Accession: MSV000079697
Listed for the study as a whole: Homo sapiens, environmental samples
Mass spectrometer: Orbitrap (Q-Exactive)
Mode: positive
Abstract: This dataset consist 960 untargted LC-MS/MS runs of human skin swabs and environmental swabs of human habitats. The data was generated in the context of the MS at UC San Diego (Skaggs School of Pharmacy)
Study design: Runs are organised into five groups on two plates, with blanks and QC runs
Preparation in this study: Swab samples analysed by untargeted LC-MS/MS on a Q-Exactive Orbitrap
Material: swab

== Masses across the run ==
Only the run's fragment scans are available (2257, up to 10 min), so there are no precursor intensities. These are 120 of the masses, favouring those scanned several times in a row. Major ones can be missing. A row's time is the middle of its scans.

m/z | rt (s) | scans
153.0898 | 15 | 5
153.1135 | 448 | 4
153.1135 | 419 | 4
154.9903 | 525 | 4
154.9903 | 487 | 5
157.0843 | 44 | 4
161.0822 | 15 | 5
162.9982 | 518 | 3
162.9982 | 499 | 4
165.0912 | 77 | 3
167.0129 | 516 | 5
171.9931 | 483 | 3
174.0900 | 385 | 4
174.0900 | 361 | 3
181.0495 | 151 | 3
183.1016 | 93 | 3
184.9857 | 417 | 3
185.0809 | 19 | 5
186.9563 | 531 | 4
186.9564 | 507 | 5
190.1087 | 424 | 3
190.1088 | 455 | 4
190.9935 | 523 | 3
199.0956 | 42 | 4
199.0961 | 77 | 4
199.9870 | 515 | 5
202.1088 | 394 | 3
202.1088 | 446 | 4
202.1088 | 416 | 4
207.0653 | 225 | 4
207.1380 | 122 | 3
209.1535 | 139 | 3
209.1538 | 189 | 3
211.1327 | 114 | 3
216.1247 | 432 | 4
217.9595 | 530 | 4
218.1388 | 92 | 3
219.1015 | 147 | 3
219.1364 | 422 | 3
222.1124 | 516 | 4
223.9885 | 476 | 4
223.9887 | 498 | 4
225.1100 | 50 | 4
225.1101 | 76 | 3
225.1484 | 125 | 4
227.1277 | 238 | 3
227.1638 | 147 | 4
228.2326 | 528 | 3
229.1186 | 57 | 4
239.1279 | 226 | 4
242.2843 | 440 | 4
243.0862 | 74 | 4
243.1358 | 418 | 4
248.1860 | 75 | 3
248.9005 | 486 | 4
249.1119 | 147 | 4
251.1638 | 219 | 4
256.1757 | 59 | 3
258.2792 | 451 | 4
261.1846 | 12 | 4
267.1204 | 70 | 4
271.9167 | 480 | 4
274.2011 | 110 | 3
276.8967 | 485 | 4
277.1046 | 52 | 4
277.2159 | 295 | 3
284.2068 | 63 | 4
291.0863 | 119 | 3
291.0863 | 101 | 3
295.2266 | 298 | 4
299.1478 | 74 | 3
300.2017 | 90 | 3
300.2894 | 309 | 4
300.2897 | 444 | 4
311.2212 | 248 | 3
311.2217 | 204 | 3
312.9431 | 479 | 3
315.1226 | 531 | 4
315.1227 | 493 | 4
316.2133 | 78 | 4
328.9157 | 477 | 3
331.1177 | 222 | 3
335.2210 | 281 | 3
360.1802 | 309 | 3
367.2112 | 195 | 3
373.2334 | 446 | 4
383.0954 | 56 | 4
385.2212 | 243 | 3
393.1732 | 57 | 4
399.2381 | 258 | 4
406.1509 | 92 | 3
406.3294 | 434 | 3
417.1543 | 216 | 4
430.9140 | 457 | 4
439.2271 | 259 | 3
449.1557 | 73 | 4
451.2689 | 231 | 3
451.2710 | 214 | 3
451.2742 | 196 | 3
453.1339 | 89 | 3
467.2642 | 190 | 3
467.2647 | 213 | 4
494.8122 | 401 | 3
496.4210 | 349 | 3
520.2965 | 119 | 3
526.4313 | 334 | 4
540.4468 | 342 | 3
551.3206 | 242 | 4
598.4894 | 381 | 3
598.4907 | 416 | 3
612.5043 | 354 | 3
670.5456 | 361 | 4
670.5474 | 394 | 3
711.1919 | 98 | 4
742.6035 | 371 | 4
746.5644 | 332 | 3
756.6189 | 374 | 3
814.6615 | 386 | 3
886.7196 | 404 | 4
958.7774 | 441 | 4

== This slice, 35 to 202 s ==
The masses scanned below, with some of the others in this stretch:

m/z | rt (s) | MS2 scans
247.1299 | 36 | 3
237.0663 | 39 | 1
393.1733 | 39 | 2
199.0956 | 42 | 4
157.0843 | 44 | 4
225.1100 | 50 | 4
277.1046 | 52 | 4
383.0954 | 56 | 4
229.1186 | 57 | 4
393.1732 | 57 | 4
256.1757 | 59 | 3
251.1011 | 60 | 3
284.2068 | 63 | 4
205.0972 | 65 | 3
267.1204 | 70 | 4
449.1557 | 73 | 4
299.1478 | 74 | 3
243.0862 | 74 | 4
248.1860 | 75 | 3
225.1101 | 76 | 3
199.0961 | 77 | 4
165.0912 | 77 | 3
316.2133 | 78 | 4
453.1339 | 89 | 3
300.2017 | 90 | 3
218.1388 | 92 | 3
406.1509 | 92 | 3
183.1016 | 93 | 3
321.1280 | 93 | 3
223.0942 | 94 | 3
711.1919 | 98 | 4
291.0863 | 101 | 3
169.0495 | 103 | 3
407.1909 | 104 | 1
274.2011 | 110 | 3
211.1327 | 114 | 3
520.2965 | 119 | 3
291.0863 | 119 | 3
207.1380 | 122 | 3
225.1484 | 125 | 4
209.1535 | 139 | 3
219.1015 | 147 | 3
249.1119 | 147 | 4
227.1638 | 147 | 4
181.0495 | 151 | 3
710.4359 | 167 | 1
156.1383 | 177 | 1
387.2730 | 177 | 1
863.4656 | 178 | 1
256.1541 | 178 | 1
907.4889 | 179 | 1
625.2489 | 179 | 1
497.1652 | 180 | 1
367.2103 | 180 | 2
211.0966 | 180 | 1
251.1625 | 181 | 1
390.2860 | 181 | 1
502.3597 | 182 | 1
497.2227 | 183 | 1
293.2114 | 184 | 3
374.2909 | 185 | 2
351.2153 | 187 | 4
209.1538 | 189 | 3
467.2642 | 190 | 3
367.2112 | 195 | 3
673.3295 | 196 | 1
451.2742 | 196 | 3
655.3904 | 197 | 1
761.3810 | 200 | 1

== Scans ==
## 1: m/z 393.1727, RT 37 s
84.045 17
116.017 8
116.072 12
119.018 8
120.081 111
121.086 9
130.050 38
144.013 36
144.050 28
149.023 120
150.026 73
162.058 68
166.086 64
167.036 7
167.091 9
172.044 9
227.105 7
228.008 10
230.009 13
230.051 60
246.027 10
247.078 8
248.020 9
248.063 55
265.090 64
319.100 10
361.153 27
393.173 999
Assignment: Low-mass fragments fit 130.050 C5H8NO3+, 120.081 C8H10N+. Possible markers: 120.081 (phenylalanine immonium). No formula scored well. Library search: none.

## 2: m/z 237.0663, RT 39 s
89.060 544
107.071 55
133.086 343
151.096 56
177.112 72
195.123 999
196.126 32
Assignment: No formula scored well. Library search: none.

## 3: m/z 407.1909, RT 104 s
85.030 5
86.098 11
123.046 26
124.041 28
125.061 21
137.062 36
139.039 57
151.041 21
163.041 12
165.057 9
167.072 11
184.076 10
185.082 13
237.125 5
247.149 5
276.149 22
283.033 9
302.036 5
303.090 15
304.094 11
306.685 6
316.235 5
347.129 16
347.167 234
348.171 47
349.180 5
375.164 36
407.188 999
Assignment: Losses from the precursor: CH4O to 375.164. Low-mass fragments fit 139.039 C7H7O3+. No formula scored well. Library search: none.

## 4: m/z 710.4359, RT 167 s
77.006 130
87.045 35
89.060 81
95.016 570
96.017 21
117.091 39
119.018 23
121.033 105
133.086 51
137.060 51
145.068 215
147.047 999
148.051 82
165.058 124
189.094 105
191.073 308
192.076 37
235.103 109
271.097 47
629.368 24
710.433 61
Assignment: Low-mass fragments fit 133.086 C6H13O3+, 89.060 C4H9O2+. No formula scored well. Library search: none.

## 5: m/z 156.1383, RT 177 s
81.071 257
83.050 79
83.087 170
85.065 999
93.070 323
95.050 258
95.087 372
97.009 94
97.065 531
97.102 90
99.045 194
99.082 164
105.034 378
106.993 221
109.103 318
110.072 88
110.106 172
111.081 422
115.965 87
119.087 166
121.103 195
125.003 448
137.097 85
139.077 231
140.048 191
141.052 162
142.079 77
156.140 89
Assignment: The ion is C9H18NO+.

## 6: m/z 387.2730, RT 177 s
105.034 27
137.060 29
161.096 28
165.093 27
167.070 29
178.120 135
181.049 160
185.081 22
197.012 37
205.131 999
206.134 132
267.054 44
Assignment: The ion is C20H36N4NaO2+. A better scan would help confirm this. Confidence 0.95.
Assigned peaks:
- 205.131 = C10H18N2NaO+
- 178.120 = C9H17NNaO+

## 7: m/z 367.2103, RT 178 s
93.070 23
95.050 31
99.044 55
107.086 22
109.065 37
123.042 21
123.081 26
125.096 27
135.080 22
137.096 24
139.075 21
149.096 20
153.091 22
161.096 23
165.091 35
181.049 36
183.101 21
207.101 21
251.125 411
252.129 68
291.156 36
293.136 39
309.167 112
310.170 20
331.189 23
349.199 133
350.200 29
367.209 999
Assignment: Likely magnesium adduct ion: MgC16H36O5Cl+. Confidence 0.67.

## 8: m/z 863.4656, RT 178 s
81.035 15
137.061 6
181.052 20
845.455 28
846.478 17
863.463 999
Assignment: Ion formula probably C37H76KO19+. This ion alone may not settle the call.

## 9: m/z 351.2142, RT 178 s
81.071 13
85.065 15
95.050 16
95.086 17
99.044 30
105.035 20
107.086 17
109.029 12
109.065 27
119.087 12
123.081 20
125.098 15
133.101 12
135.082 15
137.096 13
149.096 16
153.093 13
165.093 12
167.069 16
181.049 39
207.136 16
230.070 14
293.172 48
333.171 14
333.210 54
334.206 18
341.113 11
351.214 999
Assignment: The ion is C18H32NaO5+. A better scan would help confirm this.

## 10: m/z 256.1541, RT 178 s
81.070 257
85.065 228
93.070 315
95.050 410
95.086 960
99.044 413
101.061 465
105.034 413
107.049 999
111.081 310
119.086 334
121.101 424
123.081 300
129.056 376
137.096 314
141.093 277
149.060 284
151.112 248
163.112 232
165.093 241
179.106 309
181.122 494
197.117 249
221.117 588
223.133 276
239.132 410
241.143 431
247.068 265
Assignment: Likely formula C13H18O4 ([M+NH4]+, ion C13H22NO4+). Confidence 0.81.
Assigned peaks:
- 221.117 = C13H17O3+ loss of H2O + NH3
- 197.117 = C11H17O3+ loss of C2H5NO
- 181.122 = C11H17O2+ loss of C2H5NO2
- 179.106 = C11H15O2+ loss of C2H7NO2
- 163.112 = C11H15O+ loss of C2H7NO3
- 151.112 = C10H15O+
- 137.096 = C9H13O+
- 123.081 = C8H11O+
- 121.101 = C9H13+
- 119.086 = C9H11+
- 111.081 = C7H11O+
- 107.049 = C7H7O+
- 105.034 = C7H5O+
- 99.044 = C5H7O2+
- 95.086 = C7H11+
- 95.050 = C6H7O+
- 93.070 = C7H9+
- 85.065 = C5H9O+
- 81.070 = C6H9+

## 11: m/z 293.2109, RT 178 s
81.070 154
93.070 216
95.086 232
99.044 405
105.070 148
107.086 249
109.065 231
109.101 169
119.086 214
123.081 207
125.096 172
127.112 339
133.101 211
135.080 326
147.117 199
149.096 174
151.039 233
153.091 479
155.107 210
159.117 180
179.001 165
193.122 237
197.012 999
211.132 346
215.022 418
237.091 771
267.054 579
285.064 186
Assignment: Likely formula C18H28O3 ([M+H]+, ion C18H29O3+). Confidence 0.92.
Assigned peaks:
- 211.132 = C12H19O3+ loss of C6H10
- 193.122 = C12H17O2+
- 159.117 = C12H15+
- 155.107 = C9H15O2+
- 153.091 = C9H13O2+
- 151.039 = C8H7O3+
- 149.096 = C10H13O+
- 147.117 = C11H15+
- 135.080 = C9H11O+
- 133.101 = C10H13+
- 127.112 = C8H15O+
- 125.096 = C8H13O+
- 123.081 = C8H11O+
- 119.086 = C9H11+
- 109.101 = C8H13+
- 109.065 = C7H9O+
- 107.086 = C8H11+
- 105.070 = C8H9+
- 99.044 = C5H7O2+
- 95.086 = C7H11+
- 93.070 = C7H9+
- 81.070 = C6H9+

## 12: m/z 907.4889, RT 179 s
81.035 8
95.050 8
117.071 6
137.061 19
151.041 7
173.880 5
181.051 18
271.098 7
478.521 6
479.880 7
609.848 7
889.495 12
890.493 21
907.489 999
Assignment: Ion formula probably C39H80KO20+. This ion alone may not settle the call.

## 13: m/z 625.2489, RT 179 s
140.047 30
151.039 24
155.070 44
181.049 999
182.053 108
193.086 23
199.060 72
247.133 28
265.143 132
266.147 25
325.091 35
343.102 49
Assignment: Tentatively COc1cc(C(=O)OCC2OC(OC3CC4(C)COC(C)(C3)C4(O)C=CC(C)=CC(=O)O)C(O)C(O)C2O)cc(OC)c1O or a related isomer (C30H40O14, [M+H]+). Confidence 0.64. Class: Tannins.
Assigned peaks:
- 343.102 = C15H19O9+
- 265.143 = C15H21O4+
- 199.060 = C9H11O5+
- 181.049 = C9H9O4+
- 155.070 = C8H11O3+

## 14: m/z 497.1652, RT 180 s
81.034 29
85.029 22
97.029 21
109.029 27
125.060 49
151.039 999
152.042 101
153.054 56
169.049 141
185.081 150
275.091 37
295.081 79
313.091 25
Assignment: Tentatively COc1cc(C(=O)OCC2OC(Oc3cc(OC)c(OC)c(OC)c3)C(O)C(O)C2O)ccc1O or a related isomer (C23H28O12, [M+H]+). Confidence 0.53. Class: Tannins.
Assigned peaks:
- 295.081 = C14H15O7+
- 185.081 = C9H13O4+
- 169.049 = C8H9O4+
- 153.054 = C8H9O3+
- 151.039 = C8H7O3+
- 125.060 = C7H9O2+

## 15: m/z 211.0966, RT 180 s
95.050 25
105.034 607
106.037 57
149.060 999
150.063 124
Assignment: Likely 2-(2-Hydroxyethoxy)ethyl benzoate, O=C(OCCOCCO)c1ccccc1 (C11H14O4, [M+H]+). Confidence 0.76. Class: Benzene and substituted derivatives.
Ranked candidates for C11H14O4 [M+H]+:
- 2-(2-Hydroxyethoxy)ethyl benzoate, O=C(OCCOCCO)c1ccccc1: 0.76
- not listed: 0.24
Assigned peaks:
- 149.060 = C9H9O2+ (*CCOC(=O)c1ccccc1)
- 105.034 = C7H5O+ benzoyl

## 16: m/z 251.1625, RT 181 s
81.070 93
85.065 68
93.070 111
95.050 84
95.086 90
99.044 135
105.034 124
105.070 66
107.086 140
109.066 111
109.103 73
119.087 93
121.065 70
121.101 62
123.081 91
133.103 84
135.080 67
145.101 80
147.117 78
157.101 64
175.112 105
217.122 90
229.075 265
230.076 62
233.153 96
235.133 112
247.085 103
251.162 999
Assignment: Ion formula probably C13H24NaO3+.

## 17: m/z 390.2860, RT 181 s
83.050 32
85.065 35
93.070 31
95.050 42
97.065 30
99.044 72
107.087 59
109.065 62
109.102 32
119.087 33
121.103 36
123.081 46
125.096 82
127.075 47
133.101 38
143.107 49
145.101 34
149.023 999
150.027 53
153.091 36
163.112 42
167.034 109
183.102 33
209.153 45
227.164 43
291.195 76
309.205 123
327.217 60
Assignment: Low-mass fragments fit 125.096 C8H13O+, 109.065 C7H9O+, 99.044 C5H7O2+. No formula scored well. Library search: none.

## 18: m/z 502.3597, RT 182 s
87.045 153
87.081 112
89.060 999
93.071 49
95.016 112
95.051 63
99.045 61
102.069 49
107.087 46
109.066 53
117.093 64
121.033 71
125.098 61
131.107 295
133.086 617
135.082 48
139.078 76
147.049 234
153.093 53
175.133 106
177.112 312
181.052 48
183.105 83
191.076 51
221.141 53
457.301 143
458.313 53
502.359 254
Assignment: Ion formula probably C23H52NO10+. A better scan would help confirm this. Confidence 0.52.
Assigned peaks:
- 502.359 = C23H52NO10+ (precursor)
- 457.301 = C21H45O10+ loss of C2H7N
- 177.112 = C8H17O4+
- 175.133 = C9H19O3+
- 133.086 = C6H13O3+
- 131.107 = C7H15O2+
- 89.060 = C4H9O2+
- 87.081 = C5H11O+
- 87.045 = C4H7O2+

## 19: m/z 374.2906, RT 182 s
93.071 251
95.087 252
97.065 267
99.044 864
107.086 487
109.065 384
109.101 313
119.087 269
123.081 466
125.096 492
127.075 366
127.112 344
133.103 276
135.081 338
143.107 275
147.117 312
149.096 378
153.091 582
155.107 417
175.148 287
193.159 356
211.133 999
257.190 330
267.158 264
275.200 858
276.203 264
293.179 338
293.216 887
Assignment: Ion formula probably C20H40NO5+. The call may need more than this one scan. Confidence 0.53.
Assigned peaks:
- 275.200 = C18H27O2+
- 257.190 = C18H25O+
- 193.159 = C13H21O+
- 175.148 = C13H19+
- 155.107 = C9H15O2+
- 153.091 = C9H13O2+
- 149.096 = C10H13O+
- 147.117 = C11H15+
- 143.107 = C8H15O2+
- 135.081 = C9H11O+
- 127.112 = C8H15O+
- 127.075 = C7H11O2+
- 125.096 = C8H13O+
- 123.081 = C8H11O+
- 109.101 = C8H13+
- 109.065 = C7H9O+
- 107.086 = C8H11+
- 99.044 = C5H7O2+
- 97.065 = C6H9O+

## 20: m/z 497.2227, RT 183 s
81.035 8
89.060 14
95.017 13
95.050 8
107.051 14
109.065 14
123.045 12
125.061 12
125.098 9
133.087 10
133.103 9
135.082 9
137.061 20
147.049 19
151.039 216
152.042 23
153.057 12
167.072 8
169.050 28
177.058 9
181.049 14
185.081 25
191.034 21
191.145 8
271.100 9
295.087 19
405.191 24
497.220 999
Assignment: Low-mass fragments fit 109.065 C7H9O+, 89.060 C4H9O2+. No formula scored well. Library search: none.

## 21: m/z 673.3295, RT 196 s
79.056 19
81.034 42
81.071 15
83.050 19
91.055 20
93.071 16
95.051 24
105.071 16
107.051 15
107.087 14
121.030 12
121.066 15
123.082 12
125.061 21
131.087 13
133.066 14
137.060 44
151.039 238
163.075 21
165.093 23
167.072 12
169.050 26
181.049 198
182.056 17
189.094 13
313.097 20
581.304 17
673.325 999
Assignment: Low-mass fragments fit 91.055 C7H7+, 83.050 C5H7O+, 81.034 C5H5O+. No formula scored well. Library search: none.

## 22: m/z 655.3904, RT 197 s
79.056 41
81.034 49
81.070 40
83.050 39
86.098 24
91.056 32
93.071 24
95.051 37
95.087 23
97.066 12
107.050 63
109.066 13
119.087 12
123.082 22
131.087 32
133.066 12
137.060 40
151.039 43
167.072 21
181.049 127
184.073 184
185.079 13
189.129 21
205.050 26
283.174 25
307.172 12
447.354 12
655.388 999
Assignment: Low-mass fragments fit 107.050 C7H7O+, 83.050 C5H7O+, 81.070 C6H9+, 81.034 C5H5O+. No formula scored well. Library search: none.

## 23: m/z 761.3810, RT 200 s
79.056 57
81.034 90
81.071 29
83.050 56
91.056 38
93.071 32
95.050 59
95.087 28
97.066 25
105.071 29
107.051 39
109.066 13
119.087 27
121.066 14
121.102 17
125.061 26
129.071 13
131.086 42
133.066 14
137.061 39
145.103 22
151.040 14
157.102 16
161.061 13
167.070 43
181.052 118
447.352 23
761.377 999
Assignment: Low-mass fragments fit 131.086 C10H11+, 121.102 C9H13+, 95.050 C6H7O+, 83.050 C5H7O+, 81.034 C5H5O+. No formula scored well. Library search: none.

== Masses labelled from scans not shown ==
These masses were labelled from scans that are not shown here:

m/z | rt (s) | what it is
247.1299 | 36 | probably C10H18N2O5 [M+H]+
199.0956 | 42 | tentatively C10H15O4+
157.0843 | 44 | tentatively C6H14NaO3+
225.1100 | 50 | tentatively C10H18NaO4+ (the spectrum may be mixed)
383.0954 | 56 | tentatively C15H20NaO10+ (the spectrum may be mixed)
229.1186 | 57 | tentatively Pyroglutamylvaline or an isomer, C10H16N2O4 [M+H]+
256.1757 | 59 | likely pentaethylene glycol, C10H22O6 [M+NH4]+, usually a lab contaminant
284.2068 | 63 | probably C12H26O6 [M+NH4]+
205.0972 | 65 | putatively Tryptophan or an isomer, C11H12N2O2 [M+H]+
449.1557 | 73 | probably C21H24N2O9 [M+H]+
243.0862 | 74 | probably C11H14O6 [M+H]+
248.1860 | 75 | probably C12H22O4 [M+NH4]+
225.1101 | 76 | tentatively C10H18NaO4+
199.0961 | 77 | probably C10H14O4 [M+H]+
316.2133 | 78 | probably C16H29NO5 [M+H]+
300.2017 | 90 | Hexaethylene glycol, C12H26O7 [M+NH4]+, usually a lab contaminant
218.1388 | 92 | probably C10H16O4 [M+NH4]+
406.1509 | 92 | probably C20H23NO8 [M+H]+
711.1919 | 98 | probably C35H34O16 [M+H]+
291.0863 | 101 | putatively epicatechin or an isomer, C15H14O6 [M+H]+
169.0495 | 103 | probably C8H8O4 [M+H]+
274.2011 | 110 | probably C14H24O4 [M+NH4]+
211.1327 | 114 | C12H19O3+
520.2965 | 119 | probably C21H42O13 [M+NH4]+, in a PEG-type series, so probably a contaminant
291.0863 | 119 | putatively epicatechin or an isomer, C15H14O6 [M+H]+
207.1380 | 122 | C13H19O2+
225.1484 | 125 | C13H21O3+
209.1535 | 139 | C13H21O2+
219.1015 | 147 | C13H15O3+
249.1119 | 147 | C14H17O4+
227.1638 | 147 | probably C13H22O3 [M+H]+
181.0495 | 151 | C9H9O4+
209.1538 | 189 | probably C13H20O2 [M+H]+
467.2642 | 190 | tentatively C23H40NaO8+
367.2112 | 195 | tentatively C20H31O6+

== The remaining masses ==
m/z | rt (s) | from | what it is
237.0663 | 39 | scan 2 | unknown
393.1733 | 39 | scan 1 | unknown
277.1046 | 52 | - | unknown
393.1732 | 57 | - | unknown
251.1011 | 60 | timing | probably [M+Na]+ of the molecule that gives 229.1186 (tentatively Pyroglutamylvaline or an isomer)
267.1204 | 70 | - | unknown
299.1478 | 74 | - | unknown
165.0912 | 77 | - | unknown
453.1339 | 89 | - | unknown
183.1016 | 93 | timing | probably [M+H-H2O]+ of the molecule that gives 218.1388 (C10H16O4)
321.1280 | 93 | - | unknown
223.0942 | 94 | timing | probably [M+Na]+ of the molecule that gives 218.1388 (C10H16O4)
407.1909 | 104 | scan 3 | unknown
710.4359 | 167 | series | likely an ethoxylated polymer, in a series with steps of C2H4O
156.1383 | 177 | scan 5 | probably C9H18NO+
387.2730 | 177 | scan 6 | probably C20H36N4NaO2+
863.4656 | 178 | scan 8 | tentatively C37H76KO19+, in a PEG-type series, so probably a contaminant
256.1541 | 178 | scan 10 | probably C13H18O4 [M+NH4]+
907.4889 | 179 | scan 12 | tentatively C39H80KO20+, in a PEG-type series, so probably a contaminant
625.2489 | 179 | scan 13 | tentatively COc1cc(C(=O)OCC2OC(OC3CC4(C)COC(C)(C3)C4(O)C=CC(C)=CC(=O)O)C(O)C(O)C2O)cc(OC)c1O or an isomer, C30H40O14 [M+H]+
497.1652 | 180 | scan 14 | tentatively COc1cc(C(=O)OCC2OC(Oc3cc(OC)c(OC)c(OC)c3)C(O)C(O)C2O)ccc1O or an isomer, C23H28O12 [M+H]+
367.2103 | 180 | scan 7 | probably a magnesium adduct ion
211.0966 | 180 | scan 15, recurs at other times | likely 2-(2-Hydroxyethoxy)ethyl benzoate, C11H14O4 [M+H]+, usually a lab contaminant (perhaps background, or a peak's tail)
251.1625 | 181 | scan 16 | tentatively C13H24NaO3+
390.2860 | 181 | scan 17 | unknown
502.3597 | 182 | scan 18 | tentatively C23H52NO10+
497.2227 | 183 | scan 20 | unknown
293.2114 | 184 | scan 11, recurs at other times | probably C18H28O3 [M+H]+ (perhaps background, or a peak's tail)
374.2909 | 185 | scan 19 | tentatively C20H40NO5+
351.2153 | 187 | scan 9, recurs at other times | probably C18H32NaO5+ (perhaps background, or a peak's tail)
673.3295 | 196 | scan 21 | unknown
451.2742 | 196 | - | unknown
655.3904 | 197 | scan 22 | unknown
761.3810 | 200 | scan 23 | unknown

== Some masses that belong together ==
- At 57 s, 2 masses probably come from one molecule, tentatively Pyroglutamylvaline or an isomer (C10H16N2O4): 229.1186 [M+H]+ and 251.1011 [M+Na]+.
- At 92 s, 3 masses probably come from one molecule, C10H16O4: 218.1388 [M+NH4]+, 223.0942 [M+Na]+ and 183.1016 [M+H-H2O]+.